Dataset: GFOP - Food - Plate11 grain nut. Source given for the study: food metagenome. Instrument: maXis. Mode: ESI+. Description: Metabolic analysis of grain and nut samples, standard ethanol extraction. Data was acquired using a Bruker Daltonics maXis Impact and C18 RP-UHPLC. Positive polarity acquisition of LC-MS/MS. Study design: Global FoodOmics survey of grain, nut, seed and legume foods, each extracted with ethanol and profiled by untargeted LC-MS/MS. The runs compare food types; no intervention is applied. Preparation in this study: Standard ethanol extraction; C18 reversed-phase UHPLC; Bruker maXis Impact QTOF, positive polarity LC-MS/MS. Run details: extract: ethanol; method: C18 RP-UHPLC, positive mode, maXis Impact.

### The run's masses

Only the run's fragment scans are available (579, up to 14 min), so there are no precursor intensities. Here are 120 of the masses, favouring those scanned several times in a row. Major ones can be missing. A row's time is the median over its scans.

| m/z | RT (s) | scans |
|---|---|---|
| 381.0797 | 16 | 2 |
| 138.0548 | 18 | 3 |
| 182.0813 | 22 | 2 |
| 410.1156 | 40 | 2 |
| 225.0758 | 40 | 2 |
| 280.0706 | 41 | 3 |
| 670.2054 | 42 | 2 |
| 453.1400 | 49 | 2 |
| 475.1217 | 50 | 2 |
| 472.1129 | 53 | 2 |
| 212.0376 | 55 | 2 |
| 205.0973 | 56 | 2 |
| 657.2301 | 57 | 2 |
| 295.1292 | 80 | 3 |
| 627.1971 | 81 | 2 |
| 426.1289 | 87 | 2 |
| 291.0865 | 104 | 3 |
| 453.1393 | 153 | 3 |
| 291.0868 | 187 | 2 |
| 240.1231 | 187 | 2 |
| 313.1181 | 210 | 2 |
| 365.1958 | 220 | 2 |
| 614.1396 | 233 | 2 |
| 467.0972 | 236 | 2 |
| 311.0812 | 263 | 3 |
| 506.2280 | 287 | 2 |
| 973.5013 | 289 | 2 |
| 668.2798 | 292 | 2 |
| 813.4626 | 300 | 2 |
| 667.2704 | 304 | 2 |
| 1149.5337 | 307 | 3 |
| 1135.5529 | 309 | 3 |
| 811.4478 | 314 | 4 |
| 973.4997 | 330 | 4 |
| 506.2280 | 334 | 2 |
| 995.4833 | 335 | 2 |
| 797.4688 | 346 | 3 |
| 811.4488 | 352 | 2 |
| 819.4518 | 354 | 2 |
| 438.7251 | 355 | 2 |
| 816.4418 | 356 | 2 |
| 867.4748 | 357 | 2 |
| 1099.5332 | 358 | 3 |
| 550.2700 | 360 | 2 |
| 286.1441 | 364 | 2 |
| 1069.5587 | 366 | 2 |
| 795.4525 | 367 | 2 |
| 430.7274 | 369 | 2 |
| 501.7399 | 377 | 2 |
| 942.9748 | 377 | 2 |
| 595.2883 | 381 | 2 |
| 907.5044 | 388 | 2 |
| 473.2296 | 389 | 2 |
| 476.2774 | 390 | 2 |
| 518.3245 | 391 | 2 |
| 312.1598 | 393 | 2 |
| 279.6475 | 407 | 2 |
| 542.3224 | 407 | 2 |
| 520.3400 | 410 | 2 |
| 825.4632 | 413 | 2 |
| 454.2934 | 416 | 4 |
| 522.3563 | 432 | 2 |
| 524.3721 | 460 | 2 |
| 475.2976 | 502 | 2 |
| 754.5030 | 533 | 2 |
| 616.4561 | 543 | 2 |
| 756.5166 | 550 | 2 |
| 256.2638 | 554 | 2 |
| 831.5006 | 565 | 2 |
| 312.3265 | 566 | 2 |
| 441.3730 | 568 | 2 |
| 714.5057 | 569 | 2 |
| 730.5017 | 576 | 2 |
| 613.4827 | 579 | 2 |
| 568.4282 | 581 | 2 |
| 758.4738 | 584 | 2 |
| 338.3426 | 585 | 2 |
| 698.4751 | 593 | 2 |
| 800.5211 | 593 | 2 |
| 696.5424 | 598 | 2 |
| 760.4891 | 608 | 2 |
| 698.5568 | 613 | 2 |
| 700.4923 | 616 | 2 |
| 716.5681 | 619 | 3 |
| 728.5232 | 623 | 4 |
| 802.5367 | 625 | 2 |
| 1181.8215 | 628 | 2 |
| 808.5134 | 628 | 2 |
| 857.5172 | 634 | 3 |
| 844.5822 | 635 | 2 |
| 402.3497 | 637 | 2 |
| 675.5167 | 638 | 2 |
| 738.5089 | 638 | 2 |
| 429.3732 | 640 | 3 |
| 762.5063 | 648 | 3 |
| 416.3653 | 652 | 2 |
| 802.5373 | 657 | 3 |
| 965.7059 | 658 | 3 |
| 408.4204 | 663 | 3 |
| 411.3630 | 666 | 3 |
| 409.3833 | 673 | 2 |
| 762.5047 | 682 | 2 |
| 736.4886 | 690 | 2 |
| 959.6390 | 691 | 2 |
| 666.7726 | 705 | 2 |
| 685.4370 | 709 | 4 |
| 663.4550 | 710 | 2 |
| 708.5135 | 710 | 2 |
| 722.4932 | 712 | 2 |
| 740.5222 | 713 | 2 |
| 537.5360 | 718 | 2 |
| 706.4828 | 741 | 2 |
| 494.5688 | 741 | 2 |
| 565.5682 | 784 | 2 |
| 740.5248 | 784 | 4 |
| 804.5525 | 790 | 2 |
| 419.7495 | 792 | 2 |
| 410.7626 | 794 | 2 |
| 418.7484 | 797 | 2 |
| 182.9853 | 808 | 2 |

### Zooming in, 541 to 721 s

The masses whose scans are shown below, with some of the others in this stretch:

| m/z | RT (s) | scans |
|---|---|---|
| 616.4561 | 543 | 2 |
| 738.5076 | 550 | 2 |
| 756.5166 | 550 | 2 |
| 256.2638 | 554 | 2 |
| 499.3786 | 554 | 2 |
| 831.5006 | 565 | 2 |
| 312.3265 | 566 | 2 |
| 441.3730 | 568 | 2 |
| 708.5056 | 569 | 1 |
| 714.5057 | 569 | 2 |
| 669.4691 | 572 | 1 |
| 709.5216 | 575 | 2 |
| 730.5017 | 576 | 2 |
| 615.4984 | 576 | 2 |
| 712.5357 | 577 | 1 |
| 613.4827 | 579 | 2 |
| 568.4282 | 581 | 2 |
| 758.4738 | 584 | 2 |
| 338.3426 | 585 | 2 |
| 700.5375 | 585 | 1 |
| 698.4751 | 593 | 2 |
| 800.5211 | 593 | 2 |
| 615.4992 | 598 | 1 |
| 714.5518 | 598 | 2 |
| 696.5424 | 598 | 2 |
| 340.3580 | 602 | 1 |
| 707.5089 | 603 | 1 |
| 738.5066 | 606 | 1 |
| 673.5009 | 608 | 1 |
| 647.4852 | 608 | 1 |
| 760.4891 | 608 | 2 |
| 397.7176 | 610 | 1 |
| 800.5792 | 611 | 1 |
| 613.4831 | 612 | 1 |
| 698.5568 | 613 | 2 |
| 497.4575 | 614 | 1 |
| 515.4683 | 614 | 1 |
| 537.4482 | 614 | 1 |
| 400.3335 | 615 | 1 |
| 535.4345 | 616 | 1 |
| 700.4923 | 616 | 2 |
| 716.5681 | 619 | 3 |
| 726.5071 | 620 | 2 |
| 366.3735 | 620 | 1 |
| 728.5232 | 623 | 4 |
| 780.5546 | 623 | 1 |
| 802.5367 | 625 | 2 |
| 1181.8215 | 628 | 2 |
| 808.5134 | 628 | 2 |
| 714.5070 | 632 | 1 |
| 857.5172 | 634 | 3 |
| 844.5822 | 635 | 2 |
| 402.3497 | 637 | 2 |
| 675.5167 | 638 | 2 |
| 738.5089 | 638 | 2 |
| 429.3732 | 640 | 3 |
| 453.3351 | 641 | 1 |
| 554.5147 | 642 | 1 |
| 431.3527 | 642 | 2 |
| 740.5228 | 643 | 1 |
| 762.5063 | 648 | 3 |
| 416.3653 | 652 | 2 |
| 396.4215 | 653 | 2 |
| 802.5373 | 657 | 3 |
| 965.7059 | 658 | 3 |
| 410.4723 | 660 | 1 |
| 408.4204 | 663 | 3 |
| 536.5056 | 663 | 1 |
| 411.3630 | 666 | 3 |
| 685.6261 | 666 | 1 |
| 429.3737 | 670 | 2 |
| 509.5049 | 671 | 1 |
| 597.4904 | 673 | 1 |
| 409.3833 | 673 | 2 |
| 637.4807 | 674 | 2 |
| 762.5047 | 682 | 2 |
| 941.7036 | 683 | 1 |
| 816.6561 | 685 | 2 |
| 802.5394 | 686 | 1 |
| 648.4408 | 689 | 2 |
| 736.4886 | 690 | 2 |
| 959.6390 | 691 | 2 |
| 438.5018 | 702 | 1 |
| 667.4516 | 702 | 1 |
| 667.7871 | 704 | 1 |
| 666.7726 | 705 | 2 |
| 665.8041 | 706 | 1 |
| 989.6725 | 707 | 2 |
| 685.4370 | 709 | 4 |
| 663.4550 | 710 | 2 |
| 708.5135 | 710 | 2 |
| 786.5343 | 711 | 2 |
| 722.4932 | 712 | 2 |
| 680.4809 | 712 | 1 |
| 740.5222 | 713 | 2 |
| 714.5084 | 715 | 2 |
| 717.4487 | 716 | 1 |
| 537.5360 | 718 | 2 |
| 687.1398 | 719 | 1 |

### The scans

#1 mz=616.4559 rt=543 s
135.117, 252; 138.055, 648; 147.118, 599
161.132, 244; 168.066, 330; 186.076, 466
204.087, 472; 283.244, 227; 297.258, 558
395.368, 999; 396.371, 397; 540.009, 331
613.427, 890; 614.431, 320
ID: By mass alone: 161.132 C12H17+, 138.055 C7H8NO2+, 135.117 C10H15+.

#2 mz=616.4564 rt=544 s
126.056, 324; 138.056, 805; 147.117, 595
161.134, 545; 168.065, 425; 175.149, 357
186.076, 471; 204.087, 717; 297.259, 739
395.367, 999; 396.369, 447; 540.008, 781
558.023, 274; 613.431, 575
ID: By mass alone: 168.065 C8H10NO3+, 147.117 C11H15+, 138.056 C7H8NO2+.

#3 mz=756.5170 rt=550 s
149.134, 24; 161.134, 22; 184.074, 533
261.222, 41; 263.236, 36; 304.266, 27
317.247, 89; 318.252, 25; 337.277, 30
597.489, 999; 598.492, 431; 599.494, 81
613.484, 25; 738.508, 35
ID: Tentatively the lipid PE 36:4;O (C41H74NO9P, [M+H]+).
Annotated peaks: 184.074: C5H15NO4P+; 317.247: C21H33O2+; 597.489: C39H65O4+

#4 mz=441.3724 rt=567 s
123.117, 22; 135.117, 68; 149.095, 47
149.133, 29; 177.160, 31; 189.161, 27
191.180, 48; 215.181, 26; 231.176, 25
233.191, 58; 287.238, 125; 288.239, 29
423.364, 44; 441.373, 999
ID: [M+H]+ of C30H48O2, probably 11-oxo-alpha-amyrin, CC1CCC2(C)CCC3(C)C(=CC(=O)C4C5(C)CCC(O)C(C)(C)C5CCC43C)C2C1C.
Ranked candidates for C30H48O2 [M+H]+: 11-oxo-alpha-amyrin, CC1CCC2(C)CCC3(C)C(=CC(=O)C4C5(C)CCC(O)C(C)(C)C5CCC43C)C2C1C (72%); 11-oxo-beta-amyrin, CC1(C)CCC2(C)CCC3(C)C(=CC(=O)C4C5(C)CCC(O)C(C)(C)C5CCC43C)C2C1 (16%); not listed (12%)
Annotated peaks: 123.117: C9H15+; 135.117: C10H15+; 149.133: C11H17+; 191.180: C14H23+; 233.191: C16H25O+; 287.238: C20H31O+; 441.373: C30H49O2+ precursor

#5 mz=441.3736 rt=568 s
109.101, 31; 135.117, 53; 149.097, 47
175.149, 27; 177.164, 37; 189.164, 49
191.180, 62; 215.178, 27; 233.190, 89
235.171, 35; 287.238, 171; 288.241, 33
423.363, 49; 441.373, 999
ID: [M+H]+ of C30H48O2, probably 11-oxo-alpha-amyrin, CC1CCC2(C)CCC3(C)C(=CC(=O)C4C5(C)CCC(O)C(C)(C)C5CCC43C)C2C1C. Class: Prenol lipids.
Ranked candidates for C30H48O2 [M+H]+: 11-oxo-alpha-amyrin, CC1CCC2(C)CCC3(C)C(=CC(=O)C4C5(C)CCC(O)C(C)(C)C5CCC43C)C2C1C (73%); 11-oxo-beta-amyrin, CC1(C)CCC2(C)CCC3(C)C(=CC(=O)C4C5(C)CCC(O)C(C)(C)C5CCC43C)C2C1 (16%); not listed (11%)
Annotated peaks: 109.101: C8H13+; 135.117: C10H15+; 149.097: C10H13O+; 177.164: C13H21+; 189.164: C14H21+; 191.180: C14H23+; 233.190: C16H25O+; 287.238: C20H31O+; 423.363: C30H47O+ (loss of H2O); 441.373: C30H49O2+ precursor

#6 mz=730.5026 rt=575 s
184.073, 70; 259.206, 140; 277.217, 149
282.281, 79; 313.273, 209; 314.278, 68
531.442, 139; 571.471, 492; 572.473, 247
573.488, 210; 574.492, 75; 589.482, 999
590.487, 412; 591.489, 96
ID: Ion formula probably C39H73NO9P+.
Annotated peaks: 184.073: C5H15NO4P+; 259.206: C18H27O+; 277.217: C18H29O2+; 313.273: C19H37O3+; 531.442: C34H59O4+; 571.471: C37H63O4+; 573.488: C37H65O4+; 589.482: C37H65O5+

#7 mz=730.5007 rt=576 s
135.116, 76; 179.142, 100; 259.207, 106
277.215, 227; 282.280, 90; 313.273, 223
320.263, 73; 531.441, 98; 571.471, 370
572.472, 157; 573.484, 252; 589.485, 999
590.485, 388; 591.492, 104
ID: Ion formula probably C39H73NO9P+.
Annotated peaks: 135.116: C10H15+; 179.142: C12H19O+; 282.280: C18H36NO+; 313.273: C19H37O3+; 531.441: C34H59O4+; 571.471: C37H63O4+; 589.485: C37H65O5+

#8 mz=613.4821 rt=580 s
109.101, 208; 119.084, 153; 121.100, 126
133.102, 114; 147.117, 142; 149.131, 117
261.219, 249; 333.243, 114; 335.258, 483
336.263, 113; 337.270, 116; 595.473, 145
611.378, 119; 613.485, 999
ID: Ion formula probably C39H65O5+.
Annotated peaks: 109.101: C8H13+; 121.100: C9H13+; 133.102: C10H13+; 147.117: C11H15+; 333.243: C21H33O3+; 335.258: C21H35O3+; 595.473: C39H63O4+ (loss of H2O); 613.485: C39H65O5+ precursor

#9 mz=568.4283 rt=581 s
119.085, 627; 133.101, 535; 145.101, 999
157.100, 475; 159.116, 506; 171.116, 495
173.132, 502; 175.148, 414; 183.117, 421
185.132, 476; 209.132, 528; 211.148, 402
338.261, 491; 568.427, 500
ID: By mass alone: 173.132 C13H17+, 145.101 C11H13+, 133.101 C10H13+, 119.085 C9H11+.

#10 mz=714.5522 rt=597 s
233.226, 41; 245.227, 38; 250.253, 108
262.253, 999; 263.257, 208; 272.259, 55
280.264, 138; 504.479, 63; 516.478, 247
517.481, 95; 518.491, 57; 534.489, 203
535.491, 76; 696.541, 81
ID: Tentatively the lipid HexCer 34:2;O3 (C40H75NO9, [M+H]+).
Annotated peaks: 233.226: C17H29+; 250.253: C17H32N+; 262.253: C18H32N+; 272.259: C16H34NO2+; 280.264: C18H34NO+; 504.479: C33H62NO2+; 516.478: C34H62NO2+; 534.489: C34H64NO3+; 696.541: C40H74NO8+ (loss of H2O)

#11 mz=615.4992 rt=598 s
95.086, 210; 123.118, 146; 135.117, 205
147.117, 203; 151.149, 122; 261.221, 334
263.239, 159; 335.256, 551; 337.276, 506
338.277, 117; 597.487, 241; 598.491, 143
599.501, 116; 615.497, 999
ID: Composition C39H67O5+; not identified further. A better scan would help confirm this.

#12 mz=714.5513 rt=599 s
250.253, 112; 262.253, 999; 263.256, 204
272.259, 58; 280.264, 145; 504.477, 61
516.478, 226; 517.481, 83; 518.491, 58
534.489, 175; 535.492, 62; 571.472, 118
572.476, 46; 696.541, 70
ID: Tentatively the lipid HexCer 34:2;O3 (C40H75NO9, [M+H]+).
Annotated peaks: 250.253: C17H32N+; 262.253: C18H32N+; 272.259: C16H34NO2+; 280.264: C18H34NO+; 504.477: C33H62NO2+; 516.478: C34H62NO2+; 518.491: C34H64NO2+; 534.489: C34H64NO3+; 571.472: C37H63O4+; 696.541: C40H74NO8+ (loss of H2O)

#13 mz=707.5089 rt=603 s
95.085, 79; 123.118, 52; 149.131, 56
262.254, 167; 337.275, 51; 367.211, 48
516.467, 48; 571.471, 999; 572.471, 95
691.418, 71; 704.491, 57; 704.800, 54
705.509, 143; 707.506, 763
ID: Ion formula probably C39H72NaO9+. Another ion of the same compound would help confirm this.
Annotated peaks: 95.085: C7H11+; 337.275: C21H37O3+; 367.211: C20H31O6+; 707.506: C39H72NaO9+ precursor

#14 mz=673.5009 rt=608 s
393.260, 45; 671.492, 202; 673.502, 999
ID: Ion formula probably C39H70NaO7+. A better scan would help confirm this.

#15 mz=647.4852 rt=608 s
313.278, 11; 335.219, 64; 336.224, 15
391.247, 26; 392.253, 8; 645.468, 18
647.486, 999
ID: Likely formula C37H68O7 ([M+Na]+, ion C37H68NaO7+).
Annotated peaks: 335.219: C18H32NaO4+; 391.247: C21H36NaO5+; 647.486: C37H68NaO7+ precursor

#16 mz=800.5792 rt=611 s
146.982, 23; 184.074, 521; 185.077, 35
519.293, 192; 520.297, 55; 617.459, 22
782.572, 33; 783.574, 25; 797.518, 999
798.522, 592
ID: Composition C44H83NO9P+; not identified further. A better scan would help confirm this. Much of the strong signal is not assigned to this ion.

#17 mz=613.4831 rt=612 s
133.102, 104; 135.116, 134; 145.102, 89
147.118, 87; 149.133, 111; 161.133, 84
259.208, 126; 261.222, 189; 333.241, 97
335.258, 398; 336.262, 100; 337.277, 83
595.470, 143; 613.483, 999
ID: Likely formula C39H64O5 ([M+H]+, ion C39H65O5+). Class: Glycerolipids. A better scan would help confirm this.
Annotated peaks: 133.102: C10H13+; 135.116: C10H15+; 147.118: C11H15+; 149.133: C11H17+; 161.133: C12H17+; 261.222: C18H29O+; 335.258: C21H35O3+; 613.483: C39H65O5+ precursor

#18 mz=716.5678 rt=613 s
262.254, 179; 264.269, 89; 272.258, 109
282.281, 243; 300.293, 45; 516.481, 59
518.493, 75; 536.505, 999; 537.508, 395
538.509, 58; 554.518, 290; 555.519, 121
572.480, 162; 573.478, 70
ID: Likely formula C40H77NO9 ([M+H]+, ion C40H78NO9+). Class: Sphingolipids. A better scan would help confirm this.
Annotated peaks: 262.254: C18H32N+; 264.269: C18H34N+; 272.258: C16H34NO2+; 518.493: C34H64NO2+; 536.505: C34H66NO3+; 572.480: C37H64O4+•

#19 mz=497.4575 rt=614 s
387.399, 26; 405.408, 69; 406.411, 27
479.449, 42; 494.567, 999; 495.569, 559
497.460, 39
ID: Composition C31H61O4+; not identified further. Another ion of the same compound would help confirm this. Much of the strong signal is not assigned to this ion.

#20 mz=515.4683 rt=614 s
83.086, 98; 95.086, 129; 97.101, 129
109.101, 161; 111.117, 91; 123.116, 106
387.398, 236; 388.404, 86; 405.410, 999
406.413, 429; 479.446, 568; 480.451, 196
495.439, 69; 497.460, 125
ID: Likely formula C31H62O5 ([M+H]+, ion C31H63O5+).
Annotated peaks: 83.086: C6H11+; 95.086: C7H11+; 97.101: C7H13+; 109.101: C8H13+; 111.117: C8H15+; 123.116: C9H15+; 387.398: C28H51+; 405.410: C28H53O+; 479.446: C31H59O3+ (loss of 2 H2O)

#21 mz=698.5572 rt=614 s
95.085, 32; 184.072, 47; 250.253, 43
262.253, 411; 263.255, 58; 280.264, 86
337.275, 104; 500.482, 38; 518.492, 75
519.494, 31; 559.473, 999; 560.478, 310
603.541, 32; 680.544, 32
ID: Composition C40H76NO8+; not identified further. Much of the strong signal is not assigned to this ion.

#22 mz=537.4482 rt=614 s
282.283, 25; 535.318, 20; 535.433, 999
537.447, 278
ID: Comes out with scan 20, and the two masses fit one molecule, C31H62O5, as [M+H]+ there and [M+Na]+ here. That would make the ion C31H62NaO5+.

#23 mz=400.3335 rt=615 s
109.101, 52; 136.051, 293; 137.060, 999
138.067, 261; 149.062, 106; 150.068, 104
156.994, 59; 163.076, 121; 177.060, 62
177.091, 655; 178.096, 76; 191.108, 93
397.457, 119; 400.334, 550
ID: By mass alone: 137.060 C8H9O2+, 109.101 C8H13+.

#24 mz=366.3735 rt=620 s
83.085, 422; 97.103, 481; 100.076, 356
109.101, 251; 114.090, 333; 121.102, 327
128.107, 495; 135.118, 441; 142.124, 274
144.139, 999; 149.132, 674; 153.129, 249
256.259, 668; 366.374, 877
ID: Likely the lipid FA 24:1 amide (C24H47NO, [M+H]+).
Annotated peaks: 83.085: C6H11+; 100.076: C5H10NO+; 109.101: C8H13+; 128.107: C7H14NO+; 135.118: C10H15+; 142.124: C8H16NO+; 144.139: C8H18NO+; 149.132: C11H17+; 366.374: C24H48NO+ precursor

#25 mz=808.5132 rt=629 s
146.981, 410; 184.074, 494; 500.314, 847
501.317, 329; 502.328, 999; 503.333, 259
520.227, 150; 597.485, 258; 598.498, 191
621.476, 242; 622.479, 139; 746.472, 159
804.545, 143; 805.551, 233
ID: Tentatively the lipid PC 36:7;O2 (C44H74NO10P, [M+H]+).
Annotated peaks: 184.074: C5H15NO4P+; 500.314: C26H47NO6P+; 502.328: C26H49NO6P+; 621.476: C40H63NO4+•; 622.479: C33H69NO7P+

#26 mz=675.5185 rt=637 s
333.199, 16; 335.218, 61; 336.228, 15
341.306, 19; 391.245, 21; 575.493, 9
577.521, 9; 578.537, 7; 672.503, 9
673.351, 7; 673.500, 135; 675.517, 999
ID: Likely formula C39H72O7 ([M+Na]+, ion C39H72NaO7+).

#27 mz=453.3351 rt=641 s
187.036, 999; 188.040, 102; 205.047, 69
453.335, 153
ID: Ion formula probably C28H46NaO3+.
Ranked candidates for C28H46O3 [M+Na]+: Cc1c(O)cc2c(c1C=O)OC(C)(CCCC(C)CCCC(C)CCCC(C)C)CC2 (11%); Cc1cc(O)c(C=O)c2c1OC(C)(CCCC(C)CCCC(C)CCCC(C)C)CC2 (10%); CC(=O)c1c(O)ccc2c1OC(C)(CCCC(C)CCCC(C)CCCC(C)C)CC2 (6%); CC(=O)c1cc2c(cc1O)OC(C)(CCCC(C)CCCC(C)CCCC(C)C)CC2 (4%); not listed (69%)
Annotated peaks: 187.036: C9H8NaO3+; 453.335: C28H46NaO3+ precursor

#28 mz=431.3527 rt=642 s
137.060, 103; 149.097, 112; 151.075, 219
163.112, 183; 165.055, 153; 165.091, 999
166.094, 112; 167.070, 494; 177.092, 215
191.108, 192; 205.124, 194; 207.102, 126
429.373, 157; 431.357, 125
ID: Ion formula probably C28H47O3+. A better scan would help confirm this.
Ranked candidates for C28H46O3 [M+H]+: CC1=C(C)C2=C(CCC(C)(CCCC(C)CCCC(C)CCCC(C)C)O2)C(=O)C1=O (7%); CC(=CCC1=C(O)C(C)=C(C)C(=O)C1=O)CCCC(C)CCCC(C)CCCC(C)C (4%); Cc1c(O)cc2c(c1C)OC(C)(CCCC(C)CCCC(C)CCCC(C)C)CC2=O (3%); not listed (86%)
Annotated peaks: 137.060: C8H9O2+; 149.097: C10H13O+; 151.075: C9H11O2+; 163.112: C11H15O+; 165.055: C9H9O3+; 165.091: C10H13O2+; 167.070: C9H11O3+; 177.092: C11H13O2+; 191.108: C12H15O2+; 207.102: C12H15O3+; 431.357: C28H47O3+ precursor

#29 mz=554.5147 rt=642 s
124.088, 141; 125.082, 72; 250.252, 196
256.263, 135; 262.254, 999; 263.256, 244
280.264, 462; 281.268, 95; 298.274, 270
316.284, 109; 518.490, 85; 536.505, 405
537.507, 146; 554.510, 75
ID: Tentatively the lipid Cer 34:1;O3 (C34H67NO4, [M+H]+).
Annotated peaks: 256.263: C16H34NO+; 262.254: C18H32N+; 280.264: C18H34NO+; 298.274: C18H36NO2+; 316.284: C18H38NO3+; 536.505: C34H66NO3+ (loss of H2O); 554.510: C34H68NO4+ precursor

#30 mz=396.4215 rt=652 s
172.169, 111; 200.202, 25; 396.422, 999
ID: Ion formula probably C26H54NO+. A better scan would help confirm this.
Ranked candidates for C26H53NO [M+H]+: N-octyloctadecanamide, CCCCCCCCCCCCCCCCCC(=O)NCCCCCCCC (14%); N-octadecyloctanamide, CCCCCCCCCCCCCCCCCCNC(=O)CCCCCCC (5%); 16-methyl-N-octylheptadecanamide, CCCCCCCCNC(=O)CCCCCCCCCCCCCCC(C)C (3%); not listed (78%)
Annotated peaks: 172.169: C10H22NO+; 200.202: C12H26NO+; 396.422: C26H54NO+ precursor

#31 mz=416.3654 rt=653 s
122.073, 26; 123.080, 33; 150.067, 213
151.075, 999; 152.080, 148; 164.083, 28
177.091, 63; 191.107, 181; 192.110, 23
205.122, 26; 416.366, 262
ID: Tentative formulas, best first: C24H51NO2P+, score 0.14.

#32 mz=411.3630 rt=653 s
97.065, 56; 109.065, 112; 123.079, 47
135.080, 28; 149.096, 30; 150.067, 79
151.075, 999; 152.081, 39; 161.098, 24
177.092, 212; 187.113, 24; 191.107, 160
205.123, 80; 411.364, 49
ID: Ion formula probably C29H47O+. Another ion of the same compound would help confirm this. Much of the strong signal is not assigned to this ion.

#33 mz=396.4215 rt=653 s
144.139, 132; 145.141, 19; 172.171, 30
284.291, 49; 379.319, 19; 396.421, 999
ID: Ion formula probably C26H54NO+.
Ranked candidates for C26H53NO [M+H]+: N-octyloctadecanamide, CCCCCCCCCCCCCCCCCC(=O)NCCCCCCCC (22%); N-octadecyloctanamide, CCCCCCCCCCCCCCCCCCNC(=O)CCCCCCC (8%); 16-methyl-N-octylheptadecanamide, CCCCCCCCNC(=O)CCCCCCCCCCCCCCC(C)C (5%); not listed (65%)
Annotated peaks: 144.139: C8H18NO+; 396.421: C26H54NO+ precursor

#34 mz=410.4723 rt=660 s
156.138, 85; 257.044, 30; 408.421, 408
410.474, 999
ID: Ion formula probably C28H60N+. A better scan would help confirm this.

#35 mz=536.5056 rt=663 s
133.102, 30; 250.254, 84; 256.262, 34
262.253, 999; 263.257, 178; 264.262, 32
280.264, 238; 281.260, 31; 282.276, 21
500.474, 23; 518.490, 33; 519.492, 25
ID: Tentatively the lipid Cer 34:2;O2 (C34H65NO3, [M+H]+). Another ion of the same compound would help confirm this.
Annotated peaks: 262.253: C18H32N+; 280.264: C18H34NO+

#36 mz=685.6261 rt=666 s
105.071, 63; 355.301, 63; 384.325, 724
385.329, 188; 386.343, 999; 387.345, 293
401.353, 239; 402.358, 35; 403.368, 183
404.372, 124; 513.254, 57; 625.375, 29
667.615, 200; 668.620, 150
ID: Ion formula probably C44H81N2O3+.
Ranked candidates for C44H80N2O3 [M+H]+: CCCCCCCCCCCCCCCCCC(=O)NCc1cccc(CNC(=O)CCCCCCCCCCC(O)CCCCCC)c1 (26%); not listed (74%)
Annotated peaks: 384.325: C26H42NO+; 386.343: C26H44NO+; 401.353: C26H45N2O+; 403.368: C26H47N2O+; 667.615: C44H79N2O2+ (loss of H2O); 668.620: C44H80N2O2+•

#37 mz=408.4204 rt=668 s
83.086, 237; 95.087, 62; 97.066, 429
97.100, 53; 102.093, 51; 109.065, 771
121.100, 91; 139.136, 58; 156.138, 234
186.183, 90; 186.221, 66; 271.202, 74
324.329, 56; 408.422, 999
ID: Composition C27H54NO+; not identified further. A better scan would help confirm this.
Ranked candidates for C27H53NO [M+H]+: N-pentyldocos-11-enamide, CCCCCCCCCCC=CCCCCCCCCCC(=O)NCCCCC (31%); not listed (69%)
Annotated peaks: 83.086: C6H11+; 109.065: C7H9O+; 156.138: C9H18NO+; 186.221: C12H28N+; 408.422: C27H54NO+ precursor

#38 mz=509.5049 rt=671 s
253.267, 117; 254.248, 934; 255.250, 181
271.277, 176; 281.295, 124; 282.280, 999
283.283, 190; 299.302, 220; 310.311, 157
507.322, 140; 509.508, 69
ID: Likely formula C32H64N2O2 ([M+H]+, ion C32H65N2O2+).

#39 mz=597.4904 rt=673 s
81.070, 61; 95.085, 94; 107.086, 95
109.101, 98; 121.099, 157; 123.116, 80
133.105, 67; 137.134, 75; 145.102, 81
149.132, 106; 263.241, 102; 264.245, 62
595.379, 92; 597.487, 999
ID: Ion formula probably C39H65O4+.
Annotated peaks: 81.070: C6H9+; 95.085: C7H11+; 107.086: C8H11+; 109.101: C8H13+; 123.116: C9H15+; 145.102: C11H13+; 149.132: C11H17+; 597.487: C39H65O4+ precursor

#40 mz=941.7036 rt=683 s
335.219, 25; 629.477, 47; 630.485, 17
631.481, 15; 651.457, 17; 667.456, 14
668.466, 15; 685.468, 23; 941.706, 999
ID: Likely formula C55H98O10 ([M+Na]+, ion C55H98NaO10+). Class: Glycerolipids.
Annotated peaks: 335.219: C18H32NaO4+; 667.456: C39H64NaO7+; 941.706: C55H98NaO10+ precursor

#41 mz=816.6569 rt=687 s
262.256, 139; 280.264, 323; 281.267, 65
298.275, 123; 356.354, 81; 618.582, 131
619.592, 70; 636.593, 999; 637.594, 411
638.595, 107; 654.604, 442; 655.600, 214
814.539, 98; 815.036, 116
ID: Tentatively the lipid HexCer 40:1;O4 (C46H89NO10, [M+H]+).
Annotated peaks: 280.264: C18H34NO+; 298.275: C18H36NO2+; 618.582: C40H76NO3+; 636.593: C40H78NO4+; 654.604: C40H80NO5+; 655.600: C44H79O3+

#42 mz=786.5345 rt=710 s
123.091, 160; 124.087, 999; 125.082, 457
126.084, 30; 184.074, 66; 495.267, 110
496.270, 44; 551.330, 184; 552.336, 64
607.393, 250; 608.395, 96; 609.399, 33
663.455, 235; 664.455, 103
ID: By mass alone: 125.082 C5H9N4+, 124.087 C6H10N3+, 123.091 C7H11N2+.

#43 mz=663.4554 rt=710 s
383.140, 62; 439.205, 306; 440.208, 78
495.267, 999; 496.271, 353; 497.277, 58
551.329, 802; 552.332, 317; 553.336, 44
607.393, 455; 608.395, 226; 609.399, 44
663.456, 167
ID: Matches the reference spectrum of Tris(2,4-di-tert-butylphenyl)phosphate. Formula C42H63O4P, ion [M+H]+, structure CC(C)(C)c1ccc(OP(=O)(Oc2ccc(C(C)(C)C)cc2C(C)(C)C)Oc2ccc(C(C)(C)C)cc2C(C)(C)C)c(C(C)(C)C)c1.
Annotated peaks: 383.140: C22H24O4P+; 495.267: C30H40O4P+; 551.329: C34H48O4P+; 607.393: C38H56O4P+ (loss of C4H8); 663.456: C42H64O4P+ precursor

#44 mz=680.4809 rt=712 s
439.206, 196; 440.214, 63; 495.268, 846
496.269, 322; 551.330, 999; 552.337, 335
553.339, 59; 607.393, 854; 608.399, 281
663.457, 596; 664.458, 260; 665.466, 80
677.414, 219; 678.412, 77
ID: Appears at about the same time as scan 43, and the two masses fit one molecule, C42H63O4P, as [M+H]+ there and [M+NH4]+ here. [M+NH4]+ of C42H63O4P, probably Tris(2,4-di-tert-butylphenyl)phosphate, CC(C)(C)c1ccc(OP(=O)(Oc2ccc(C(C)(C)C)cc2C(C)(C)C)Oc2ccc(C(C)(C)C)cc2C(C)(C)C)c(C(C)(C)C)c1.

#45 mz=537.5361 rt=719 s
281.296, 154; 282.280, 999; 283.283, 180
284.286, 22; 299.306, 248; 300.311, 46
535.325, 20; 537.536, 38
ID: [M+H]+ of C34H68N2O2; a weak lead is N-[2-(hexadecanoylamino)ethyl]hexadecanamide, CCCCCCCCCCCCCCCC(=O)NCCNC(=O)CCCCCCCCCCCCCCC or something close to it.
Annotated peaks: 281.296: C18H37N2+; 282.280: C18H36NO+; 299.306: C18H39N2O+; 537.536: C34H69N2O2+ precursor

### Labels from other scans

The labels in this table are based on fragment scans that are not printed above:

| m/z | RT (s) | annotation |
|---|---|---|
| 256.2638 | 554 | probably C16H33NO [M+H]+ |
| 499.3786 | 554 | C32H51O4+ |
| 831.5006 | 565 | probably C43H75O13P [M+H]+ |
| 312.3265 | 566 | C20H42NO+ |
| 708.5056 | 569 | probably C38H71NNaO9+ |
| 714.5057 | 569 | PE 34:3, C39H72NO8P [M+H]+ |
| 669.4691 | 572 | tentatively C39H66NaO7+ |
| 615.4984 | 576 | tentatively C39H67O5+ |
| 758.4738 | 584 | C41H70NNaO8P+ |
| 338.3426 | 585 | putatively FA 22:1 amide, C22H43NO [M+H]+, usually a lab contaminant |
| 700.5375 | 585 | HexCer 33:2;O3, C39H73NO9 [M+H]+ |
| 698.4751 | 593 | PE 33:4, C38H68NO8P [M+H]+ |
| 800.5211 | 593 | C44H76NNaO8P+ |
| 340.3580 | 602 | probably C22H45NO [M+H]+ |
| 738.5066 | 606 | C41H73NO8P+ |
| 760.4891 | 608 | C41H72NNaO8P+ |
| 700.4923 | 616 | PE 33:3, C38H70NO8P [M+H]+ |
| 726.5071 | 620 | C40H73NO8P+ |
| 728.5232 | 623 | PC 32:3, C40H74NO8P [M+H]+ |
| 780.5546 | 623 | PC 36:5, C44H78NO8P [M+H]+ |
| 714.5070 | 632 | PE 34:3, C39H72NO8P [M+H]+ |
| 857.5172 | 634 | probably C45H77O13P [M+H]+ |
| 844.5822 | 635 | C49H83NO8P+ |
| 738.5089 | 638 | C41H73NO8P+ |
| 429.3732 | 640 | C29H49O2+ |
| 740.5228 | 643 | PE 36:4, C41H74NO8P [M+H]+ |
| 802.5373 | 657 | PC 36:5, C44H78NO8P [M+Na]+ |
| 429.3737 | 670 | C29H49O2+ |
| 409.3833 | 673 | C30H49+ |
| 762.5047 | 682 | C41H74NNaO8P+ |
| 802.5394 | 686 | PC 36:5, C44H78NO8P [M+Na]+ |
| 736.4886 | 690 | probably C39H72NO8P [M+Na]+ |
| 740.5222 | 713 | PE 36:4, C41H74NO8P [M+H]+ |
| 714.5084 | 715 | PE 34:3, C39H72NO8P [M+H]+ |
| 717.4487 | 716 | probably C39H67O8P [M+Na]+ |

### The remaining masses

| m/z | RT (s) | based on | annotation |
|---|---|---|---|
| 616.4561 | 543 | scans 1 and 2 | not assigned |
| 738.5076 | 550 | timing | probably [M+H-H2O]+ of the molecule that gives 756.5166 (tentatively PE 36:4;O) |
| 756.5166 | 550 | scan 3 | tentatively PE 36:4;O, C41H74NO9P [M+H]+ |
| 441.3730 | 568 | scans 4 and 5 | likely 11-oxo-alpha-amyrin, C30H48O2 [M+H]+ |
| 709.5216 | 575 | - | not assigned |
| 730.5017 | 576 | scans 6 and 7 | tentatively C39H73NO9P+ |
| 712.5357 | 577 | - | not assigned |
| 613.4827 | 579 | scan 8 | tentatively C39H65O5+ |
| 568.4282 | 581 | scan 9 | not assigned |
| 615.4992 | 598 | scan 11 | probably C39H67O5+ |
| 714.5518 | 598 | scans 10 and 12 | tentatively HexCer 34:2;O3, C40H75NO9 [M+H]+ |
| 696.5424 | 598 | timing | probably [M+H-H2O]+ of the molecule that gives 714.5518 (tentatively HexCer 34:2;O3) |
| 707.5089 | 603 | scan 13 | tentatively C39H72NaO9+ |
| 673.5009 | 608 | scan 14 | tentatively C39H70NaO7+ |
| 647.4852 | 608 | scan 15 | probably C37H68O7 [M+Na]+ |
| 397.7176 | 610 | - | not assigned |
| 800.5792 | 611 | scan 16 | probably C44H83NO9P+ (the spectrum may be mixed) |
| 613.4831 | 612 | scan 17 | probably C39H64O5 [M+H]+ |
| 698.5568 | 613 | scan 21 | probably C40H76NO8+ (the spectrum may be mixed) |
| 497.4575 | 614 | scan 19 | probably C31H61O4+ (the spectrum may be mixed) |
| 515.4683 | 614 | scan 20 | probably C31H62O5 [M+H]+ |
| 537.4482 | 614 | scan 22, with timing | probably [M+Na]+ of the molecule that gives 515.4683 (C31H62O5) |
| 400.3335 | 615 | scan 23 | not assigned |
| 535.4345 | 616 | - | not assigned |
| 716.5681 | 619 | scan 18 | probably C40H77NO9 [M+H]+ |
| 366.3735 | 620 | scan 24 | likely FA 24:1 amide, C24H47NO [M+H]+, usually a lab contaminant |
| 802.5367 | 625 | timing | probably [M+Na]+ of the molecule that gives 780.5546 (PC 36:5) |
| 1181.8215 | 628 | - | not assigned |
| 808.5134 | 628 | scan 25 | tentatively PC 36:7;O2, C44H74NO10P [M+H]+ |
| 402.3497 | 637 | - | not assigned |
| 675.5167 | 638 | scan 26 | probably C39H72O7 [M+Na]+ |
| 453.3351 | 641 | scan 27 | tentatively C28H46NaO3+ |
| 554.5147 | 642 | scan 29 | tentatively Cer 34:1;O3, C34H67NO4 [M+H]+ |
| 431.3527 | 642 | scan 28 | tentatively C28H47O3+ |
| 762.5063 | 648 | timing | probably [M+Na]+ of the molecule that gives 740.5228 (PE 36:4) |
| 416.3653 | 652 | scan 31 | not assigned |
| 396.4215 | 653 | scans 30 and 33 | tentatively C26H54NO+ |
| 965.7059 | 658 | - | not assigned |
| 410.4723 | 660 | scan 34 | tentatively C28H60N+ |
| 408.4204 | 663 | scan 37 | probably C27H54NO+ |
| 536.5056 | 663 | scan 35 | tentatively Cer 34:2;O2, C34H65NO3 [M+H]+ |
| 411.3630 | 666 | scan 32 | tentatively C29H47O+ (the spectrum may be mixed) |
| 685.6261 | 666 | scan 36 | tentatively C44H81N2O3+ |
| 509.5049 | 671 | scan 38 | probably C32H64N2O2 [M+H]+ |
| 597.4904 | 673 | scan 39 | tentatively C39H65O4+ |
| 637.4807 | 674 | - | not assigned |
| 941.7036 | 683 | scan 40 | probably C55H98O10 [M+Na]+ |
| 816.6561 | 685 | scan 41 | tentatively HexCer 40:1;O4, C46H89NO10 [M+H]+ |
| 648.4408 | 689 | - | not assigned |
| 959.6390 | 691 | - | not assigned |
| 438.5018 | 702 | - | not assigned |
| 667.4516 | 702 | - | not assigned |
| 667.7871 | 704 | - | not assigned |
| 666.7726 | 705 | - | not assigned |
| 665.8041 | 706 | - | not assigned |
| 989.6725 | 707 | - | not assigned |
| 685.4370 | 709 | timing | probably [M+Na]+ of the molecule that gives 663.4550 (putatively Tris(2,4-di-tert-butylphenyl)phosphate), usually a lab contaminant |
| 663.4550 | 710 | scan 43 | putatively Tris(2,4-di-tert-butylphenyl)phosphate, C42H63O4P [M+H]+, usually a lab contaminant |
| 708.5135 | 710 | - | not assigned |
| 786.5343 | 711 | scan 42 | not assigned |
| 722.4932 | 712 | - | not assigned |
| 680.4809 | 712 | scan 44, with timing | probably [M+NH4]+ of the molecule that gives 663.4550 (putatively Tris(2,4-di-tert-butylphenyl)phosphate), usually a lab contaminant |
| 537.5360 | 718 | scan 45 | tentatively N-[2-(hexadecanoylamino)ethyl]hexadecanamide or an isomer, C34H68N2O2 [M+H]+, usually a lab contaminant |
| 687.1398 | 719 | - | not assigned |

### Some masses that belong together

- At 550 s, 2 masses probably come from one molecule, tentatively PE 36:4;O (C41H74NO9P): 756.5166 [M+H]+ and 738.5076 [M+H-H2O]+.
- At 598 s, 2 masses probably come from one molecule, tentatively HexCer 34:2;O3 (C40H75NO9): 714.5518 [M+H]+ and 696.5424 [M+H-H2O]+.
- At 614 s, 2 masses probably come from one molecule, C31H62O5: 515.4683 [M+H]+ and 537.4482 [M+Na]+.
- At 623 s, 2 masses probably come from one molecule, PC 36:5 (C44H78NO8P): 780.5546 [M+H]+ and 802.5367 [M+Na]+.
- At 643 s, 2 masses probably come from one molecule, PE 36:4 (C41H74NO8P): 740.5228 [M+H]+ and 762.5063 [M+Na]+.
- At 710 s, 3 masses probably come from one molecule, putatively Tris(2,4-di-tert-butylphenyl)phosphate (C42H63O4P), usually a lab contaminant: 663.4550 [M+H]+, 685.4370 [M+Na]+ and 680.4809 [M+NH4]+.